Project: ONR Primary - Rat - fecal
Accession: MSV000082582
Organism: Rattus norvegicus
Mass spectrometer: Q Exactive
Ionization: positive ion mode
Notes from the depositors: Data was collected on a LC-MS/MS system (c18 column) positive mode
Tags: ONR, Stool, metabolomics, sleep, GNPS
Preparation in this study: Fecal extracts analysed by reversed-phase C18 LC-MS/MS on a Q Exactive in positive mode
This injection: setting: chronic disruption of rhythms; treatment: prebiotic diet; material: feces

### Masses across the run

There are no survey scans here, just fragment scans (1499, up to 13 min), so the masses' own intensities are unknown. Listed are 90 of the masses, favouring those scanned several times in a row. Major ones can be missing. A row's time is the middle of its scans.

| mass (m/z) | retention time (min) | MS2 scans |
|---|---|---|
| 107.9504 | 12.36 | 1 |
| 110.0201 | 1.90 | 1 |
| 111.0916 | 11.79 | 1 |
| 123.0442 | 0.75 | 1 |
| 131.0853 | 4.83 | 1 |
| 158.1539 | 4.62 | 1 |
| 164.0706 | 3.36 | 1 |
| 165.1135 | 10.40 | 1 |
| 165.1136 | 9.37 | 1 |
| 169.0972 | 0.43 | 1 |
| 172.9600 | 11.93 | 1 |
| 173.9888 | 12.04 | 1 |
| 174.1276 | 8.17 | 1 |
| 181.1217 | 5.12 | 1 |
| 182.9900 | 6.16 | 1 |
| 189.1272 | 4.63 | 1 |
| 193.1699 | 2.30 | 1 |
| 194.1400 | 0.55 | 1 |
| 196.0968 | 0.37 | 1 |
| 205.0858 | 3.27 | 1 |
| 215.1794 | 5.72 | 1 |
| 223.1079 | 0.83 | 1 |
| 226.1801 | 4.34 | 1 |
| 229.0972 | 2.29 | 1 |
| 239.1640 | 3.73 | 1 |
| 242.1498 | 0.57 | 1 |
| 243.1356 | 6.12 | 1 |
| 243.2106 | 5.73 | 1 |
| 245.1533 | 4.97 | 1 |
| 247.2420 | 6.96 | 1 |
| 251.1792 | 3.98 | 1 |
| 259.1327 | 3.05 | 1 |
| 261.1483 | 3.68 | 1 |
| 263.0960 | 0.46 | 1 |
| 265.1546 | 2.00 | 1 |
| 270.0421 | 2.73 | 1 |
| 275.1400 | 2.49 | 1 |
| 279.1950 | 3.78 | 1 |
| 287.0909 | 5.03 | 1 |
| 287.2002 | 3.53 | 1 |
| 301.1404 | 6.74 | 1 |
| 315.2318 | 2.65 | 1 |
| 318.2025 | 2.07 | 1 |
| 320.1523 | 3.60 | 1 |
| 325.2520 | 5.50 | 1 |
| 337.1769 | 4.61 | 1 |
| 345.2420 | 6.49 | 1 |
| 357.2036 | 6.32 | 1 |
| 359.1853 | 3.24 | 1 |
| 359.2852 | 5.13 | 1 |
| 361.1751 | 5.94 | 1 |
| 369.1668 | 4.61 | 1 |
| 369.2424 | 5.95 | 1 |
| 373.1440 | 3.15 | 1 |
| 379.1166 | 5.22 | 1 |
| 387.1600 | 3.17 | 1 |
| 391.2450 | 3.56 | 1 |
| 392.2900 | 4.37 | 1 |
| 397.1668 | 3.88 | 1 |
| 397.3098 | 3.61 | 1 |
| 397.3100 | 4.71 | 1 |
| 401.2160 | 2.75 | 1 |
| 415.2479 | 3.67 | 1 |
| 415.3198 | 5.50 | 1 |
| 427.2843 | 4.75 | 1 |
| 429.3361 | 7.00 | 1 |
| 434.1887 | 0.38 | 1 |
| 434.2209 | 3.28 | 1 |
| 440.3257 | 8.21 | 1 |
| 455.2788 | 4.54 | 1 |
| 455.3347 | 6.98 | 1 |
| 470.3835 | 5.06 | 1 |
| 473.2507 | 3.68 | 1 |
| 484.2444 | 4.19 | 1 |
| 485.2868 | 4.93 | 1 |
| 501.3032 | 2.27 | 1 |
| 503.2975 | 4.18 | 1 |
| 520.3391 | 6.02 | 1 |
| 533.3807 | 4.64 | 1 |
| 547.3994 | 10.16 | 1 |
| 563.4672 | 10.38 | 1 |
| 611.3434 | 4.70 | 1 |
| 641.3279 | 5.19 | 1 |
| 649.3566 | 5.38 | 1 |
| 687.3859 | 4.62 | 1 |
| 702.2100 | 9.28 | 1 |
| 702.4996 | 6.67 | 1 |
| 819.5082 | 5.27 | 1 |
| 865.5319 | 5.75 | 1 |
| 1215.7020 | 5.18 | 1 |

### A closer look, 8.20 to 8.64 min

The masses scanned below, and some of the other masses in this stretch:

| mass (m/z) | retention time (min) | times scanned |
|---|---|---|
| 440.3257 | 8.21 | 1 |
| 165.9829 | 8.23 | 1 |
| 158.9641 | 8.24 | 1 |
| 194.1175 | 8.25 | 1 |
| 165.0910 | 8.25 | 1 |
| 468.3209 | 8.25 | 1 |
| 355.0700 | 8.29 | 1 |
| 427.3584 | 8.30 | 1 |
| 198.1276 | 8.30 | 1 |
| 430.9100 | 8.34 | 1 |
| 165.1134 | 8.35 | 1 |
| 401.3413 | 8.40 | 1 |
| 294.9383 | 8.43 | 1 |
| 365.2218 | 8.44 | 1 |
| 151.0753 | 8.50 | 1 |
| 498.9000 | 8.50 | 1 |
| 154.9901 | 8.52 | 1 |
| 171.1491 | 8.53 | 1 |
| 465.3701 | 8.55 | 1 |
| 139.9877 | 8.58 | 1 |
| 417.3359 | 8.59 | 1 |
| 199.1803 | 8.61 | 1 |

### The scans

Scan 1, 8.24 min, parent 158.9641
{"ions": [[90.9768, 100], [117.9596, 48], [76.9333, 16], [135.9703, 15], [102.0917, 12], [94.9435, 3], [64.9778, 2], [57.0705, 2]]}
Reads as salt cluster ion.

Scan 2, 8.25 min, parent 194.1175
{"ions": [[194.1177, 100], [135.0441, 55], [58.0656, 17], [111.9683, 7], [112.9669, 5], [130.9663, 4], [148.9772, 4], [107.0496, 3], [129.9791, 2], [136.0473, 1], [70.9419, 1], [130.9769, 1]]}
Ion C11H16NO2+, likely [M]+ of C11H16NO2; structure open.
Possible structures for C11H16NO2 [M]+ (probability): (4-carboxyphenyl)methyl-trimethylazanium, C[N+](C)(C)Cc1ccc(C(=O)O)cc1: 0.53 | other: 0.47
Assigned peaks: 194.1177 precursor | 135.0441 C8H7O2+ (loss of C3H9N) | 107.0496 C7H7O+ (loss of C4H9NO) | 58.0656 C3H8N+ (loss of C8H8O2)

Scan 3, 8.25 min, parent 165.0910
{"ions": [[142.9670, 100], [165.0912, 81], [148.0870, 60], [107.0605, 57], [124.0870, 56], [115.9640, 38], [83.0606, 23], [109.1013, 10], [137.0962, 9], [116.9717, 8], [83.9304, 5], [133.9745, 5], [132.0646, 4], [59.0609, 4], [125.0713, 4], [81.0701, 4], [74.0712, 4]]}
Ion formula C10H13O2+; adduct and structure open. May be an in-source fragment.

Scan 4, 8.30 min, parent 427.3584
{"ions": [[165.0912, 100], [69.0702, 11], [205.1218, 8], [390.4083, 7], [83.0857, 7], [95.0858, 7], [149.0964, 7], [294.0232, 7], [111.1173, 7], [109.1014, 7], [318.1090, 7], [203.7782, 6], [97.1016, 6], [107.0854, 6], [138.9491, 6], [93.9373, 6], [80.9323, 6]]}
Ion formula C29H47O2+; adduct and structure open. Likely class: Prenol lipids.
Possible structures for C29H46O2 [M+H]+ (probability): CC(C)=CCCC(C)=CCCC(C)CCCC1(C)CCc2c(C)c(O)c(C)c(C)c2O1: 0.27 | CC(C)=CCCC(C)=CCCC(C)=CCCC(C)CCc1c(C)c(O)c(C)c(C)c1O: 0.06 | other: 0.67
Assigned peaks: 205.1218 C13H17O2+ | 165.0912 C10H13O2+ | 149.0964 C10H13O+ | 111.1173 C8H15+ | 109.1014 C8H13+ | 107.0854 C8H11+ | 97.1016 C7H13+ | 95.0858 C7H11+ | 83.0857 C6H11+ | 69.0702 C5H9+

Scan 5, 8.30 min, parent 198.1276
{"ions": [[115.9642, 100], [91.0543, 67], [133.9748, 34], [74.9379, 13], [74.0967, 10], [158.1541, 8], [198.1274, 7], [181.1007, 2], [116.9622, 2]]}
Ion formula C14H16N+; adduct and structure open. Much of the strong signal is not assigned to this ion.

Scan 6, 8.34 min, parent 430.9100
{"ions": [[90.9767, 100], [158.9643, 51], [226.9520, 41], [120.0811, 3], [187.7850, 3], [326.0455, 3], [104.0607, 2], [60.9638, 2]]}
Reads as salt cluster ion.

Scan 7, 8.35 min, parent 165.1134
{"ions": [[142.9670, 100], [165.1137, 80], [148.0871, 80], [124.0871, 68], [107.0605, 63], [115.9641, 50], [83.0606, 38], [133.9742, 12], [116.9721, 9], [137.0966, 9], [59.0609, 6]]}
Best ion formula, uncertain: C8H13N4+.
Assigned peaks: 165.1137 precursor | 148.0871 C8H10N3+ (loss of NH3) | 124.0871 C6H10N3+ (loss of C2H3N) | 107.0605 C6H7N2+ (loss of C2H6N2) | 83.0606 C4H7N2+ (loss of C4H6N2) | 59.0609 C2H7N2+ (loss of C6H6N2)

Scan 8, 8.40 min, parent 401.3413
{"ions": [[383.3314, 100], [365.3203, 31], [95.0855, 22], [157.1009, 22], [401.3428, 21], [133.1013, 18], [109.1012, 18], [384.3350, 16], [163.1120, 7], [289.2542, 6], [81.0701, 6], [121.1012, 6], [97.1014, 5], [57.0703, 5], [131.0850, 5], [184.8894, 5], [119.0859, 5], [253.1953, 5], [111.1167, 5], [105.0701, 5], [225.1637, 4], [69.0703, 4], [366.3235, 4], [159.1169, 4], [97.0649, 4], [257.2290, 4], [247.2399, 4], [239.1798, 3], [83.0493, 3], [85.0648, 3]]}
Ion formula C27H45O2+; adduct and structure open. Likely class: Steroids and steroid derivatives.
Assigned peaks: 401.3428 precursor | 383.3314 C27H43O+ (loss of H2O) | 365.3203 C27H41+ (loss of 2 H2O) | 289.2542 C20H33O+ (loss of C7H12O) | 163.1120 C11H15O+ | 159.1169 C12H15+ | 157.1009 C12H13+ | 133.1013 C10H13+ | 131.0850 C10H11+ | 121.1012 C9H13+ | 119.0859 C9H11+ | 111.1167 C8H15+ | 109.1012 C8H13+ | 105.0701 C8H9+ | 97.1014 C7H13+ | 95.0855 C7H11+ | 81.0701 C6H9+ | 69.0703 C5H9+ | 57.0703 C4H9+

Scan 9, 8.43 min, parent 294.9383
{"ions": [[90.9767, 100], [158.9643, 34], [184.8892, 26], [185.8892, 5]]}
Reads as salt cluster ion.

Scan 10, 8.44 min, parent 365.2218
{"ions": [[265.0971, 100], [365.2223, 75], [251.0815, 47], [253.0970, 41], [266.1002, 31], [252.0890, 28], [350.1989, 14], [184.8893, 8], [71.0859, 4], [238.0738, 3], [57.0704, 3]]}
Ion C23H29N2O2+, likely [M+H]+ of C23H28N2O2; structure open. Likely class: Anthracenes.
Possible structures for C23H28N2O2 [M+H]+ (probability): 1-(methylamino)-4-(octylamino)anthracene-9,10-dione, CCCCCCCCNc1ccc(NC)c2c1C(=O)c1ccccc1C2=O: 0.47 | 1-(2-ethylhexylamino)-4-(methylamino)anthracene-9,10-dione, CCCCC(CC)CNc1ccc(NC)c2c1C(=O)c1ccccc1C2=O: 0.18 | other: 0.35
Assigned peaks: 365.2223 precursor | 350.1989 C22H26N2O2+• | 265.0971 C16H13N2O2+ (loss of C7H16) | 253.0970 C15H13N2O2+ (loss of C8H16) | 252.0890 C15H12N2O2+• | 251.0815 C15H11N2O2+ (loss of C8H18)

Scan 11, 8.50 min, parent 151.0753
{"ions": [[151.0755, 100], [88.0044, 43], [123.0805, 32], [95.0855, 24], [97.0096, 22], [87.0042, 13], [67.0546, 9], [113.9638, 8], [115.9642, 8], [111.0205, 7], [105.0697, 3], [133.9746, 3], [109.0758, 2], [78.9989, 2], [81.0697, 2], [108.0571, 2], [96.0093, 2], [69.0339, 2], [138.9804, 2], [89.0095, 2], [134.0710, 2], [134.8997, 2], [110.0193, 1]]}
Best ion formula, uncertain: C9H11O2+. This spectrum alone may not be enough to confirm it.

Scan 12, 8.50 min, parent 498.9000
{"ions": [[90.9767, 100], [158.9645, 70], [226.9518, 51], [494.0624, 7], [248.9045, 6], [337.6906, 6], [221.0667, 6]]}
Reads as salt cluster ion.

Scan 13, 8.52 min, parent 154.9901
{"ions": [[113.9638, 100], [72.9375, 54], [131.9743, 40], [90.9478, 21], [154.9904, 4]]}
Reads as inorganic or metal-containing ion.

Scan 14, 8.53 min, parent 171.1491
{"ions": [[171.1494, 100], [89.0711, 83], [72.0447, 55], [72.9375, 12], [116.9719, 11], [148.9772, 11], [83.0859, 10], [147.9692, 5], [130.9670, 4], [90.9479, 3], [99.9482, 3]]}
[M+H]+ of C9H18N2O; best candidate, uncertain: 3-Cyclohexyl-1,1-dimethylurea, CN(C)C(=O)NC1CCCCC1.
Possible structures for C9H18N2O [M+H]+ (probability): 3-Cyclohexyl-1,1-dimethylurea, CN(C)C(=O)NC1CCCCC1: 0.59 | other: 0.41
Assigned peaks: 171.1494 precursor | 89.0711 C3H9N2O+ (loss of C6H10) | 83.0859 C6H11+ (loss of C3H8N2O) | 72.0447 C3H6NO+ (loss of C6H13N)

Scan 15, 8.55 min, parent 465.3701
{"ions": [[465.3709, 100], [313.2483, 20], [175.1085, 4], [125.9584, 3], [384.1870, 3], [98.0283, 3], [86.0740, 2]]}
Ion formula C30H50NaO2+; adduct and structure open. A better scan would help confirm this.

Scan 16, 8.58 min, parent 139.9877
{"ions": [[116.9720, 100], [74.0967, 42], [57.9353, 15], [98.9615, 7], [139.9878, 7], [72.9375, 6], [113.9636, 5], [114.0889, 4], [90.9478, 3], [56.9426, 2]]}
Reads as inorganic or metal-containing ion. A better scan would help confirm this.

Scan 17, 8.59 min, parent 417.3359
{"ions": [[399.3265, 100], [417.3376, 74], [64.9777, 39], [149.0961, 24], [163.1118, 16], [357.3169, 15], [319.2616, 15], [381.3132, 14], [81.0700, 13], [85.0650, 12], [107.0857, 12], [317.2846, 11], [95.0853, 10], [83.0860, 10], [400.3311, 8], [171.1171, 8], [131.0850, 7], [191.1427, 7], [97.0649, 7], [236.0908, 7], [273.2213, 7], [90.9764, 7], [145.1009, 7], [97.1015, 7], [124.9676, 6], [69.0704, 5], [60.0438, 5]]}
Ion formula C27H45O3+; adduct and structure open.
Assigned peaks: 417.3376 precursor | 399.3265 C27H43O2+ (loss of H2O) | 357.3169 C25H41O+ (loss of C2H4O2) | 317.2846 C22H37O+ (loss of C5H8O2) | 273.2213 C19H29O+ (loss of C8H16O2) | 191.1427 C13H19O+ | 171.1171 C13H15+ | 163.1118 C11H15O+ | 149.0961 C10H13O+ | 145.1009 C11H13+ | 131.0850 C10H11+ | 107.0857 C8H11+ | 97.1015 C7H13+ | 97.0649 C6H9O+ | 95.0853 C7H11+ | 85.0650 C5H9O+ | 83.0860 C6H11+ | 81.0700 C6H9+ | 69.0704 C5H9+

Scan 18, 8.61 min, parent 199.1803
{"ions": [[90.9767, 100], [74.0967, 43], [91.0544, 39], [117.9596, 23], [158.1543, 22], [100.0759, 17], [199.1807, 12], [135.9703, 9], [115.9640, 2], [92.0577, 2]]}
Best ion formula, uncertain: C11H23N2O+.

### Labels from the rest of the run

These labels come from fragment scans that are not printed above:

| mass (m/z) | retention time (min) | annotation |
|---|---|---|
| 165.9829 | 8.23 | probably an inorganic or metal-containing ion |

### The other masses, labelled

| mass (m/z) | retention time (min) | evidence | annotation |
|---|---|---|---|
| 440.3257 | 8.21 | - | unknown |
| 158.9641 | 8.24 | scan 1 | probably a salt cluster ion |
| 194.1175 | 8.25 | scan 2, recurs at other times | probably C11H16NO2 [M]+ (perhaps background, or a peak's tail) |
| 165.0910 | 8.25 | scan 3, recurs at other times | probably C10H13O2+ (perhaps background, or a peak's tail) |
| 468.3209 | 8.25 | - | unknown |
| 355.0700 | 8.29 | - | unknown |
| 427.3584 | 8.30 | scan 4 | C29H47O2+ |
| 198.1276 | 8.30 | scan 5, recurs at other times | probably C14H16N+ (the spectrum may be mixed) (perhaps background, or a peak's tail) |
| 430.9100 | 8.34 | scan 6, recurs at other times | probably a salt cluster ion (perhaps background, or a peak's tail) |
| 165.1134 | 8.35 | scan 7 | tentatively C8H13N4+ |
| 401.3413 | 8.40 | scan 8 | C27H45O2+ |
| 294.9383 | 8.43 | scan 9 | probably a salt cluster ion |
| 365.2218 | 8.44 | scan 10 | probably C23H28N2O2 [M+H]+ |
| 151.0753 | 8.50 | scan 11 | tentatively C9H11O2+ |
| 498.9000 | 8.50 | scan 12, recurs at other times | probably a salt cluster ion (perhaps background, or a peak's tail) |
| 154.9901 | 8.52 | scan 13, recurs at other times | probably an inorganic or metal-containing ion (perhaps background, or a peak's tail) |
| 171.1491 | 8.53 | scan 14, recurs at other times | tentatively 3-Cyclohexyl-1,1-dimethylurea, C9H18N2O [M+H]+ (perhaps background, or a peak's tail) |
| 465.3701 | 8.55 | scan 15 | probably C30H50NaO2+ |
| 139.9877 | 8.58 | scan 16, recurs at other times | probably an inorganic or metal-containing ion (perhaps background, or a peak's tail) |
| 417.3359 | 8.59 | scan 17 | C27H45O3+ |
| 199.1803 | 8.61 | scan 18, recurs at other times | tentatively C11H23N2O+ (perhaps background, or a peak's tail) |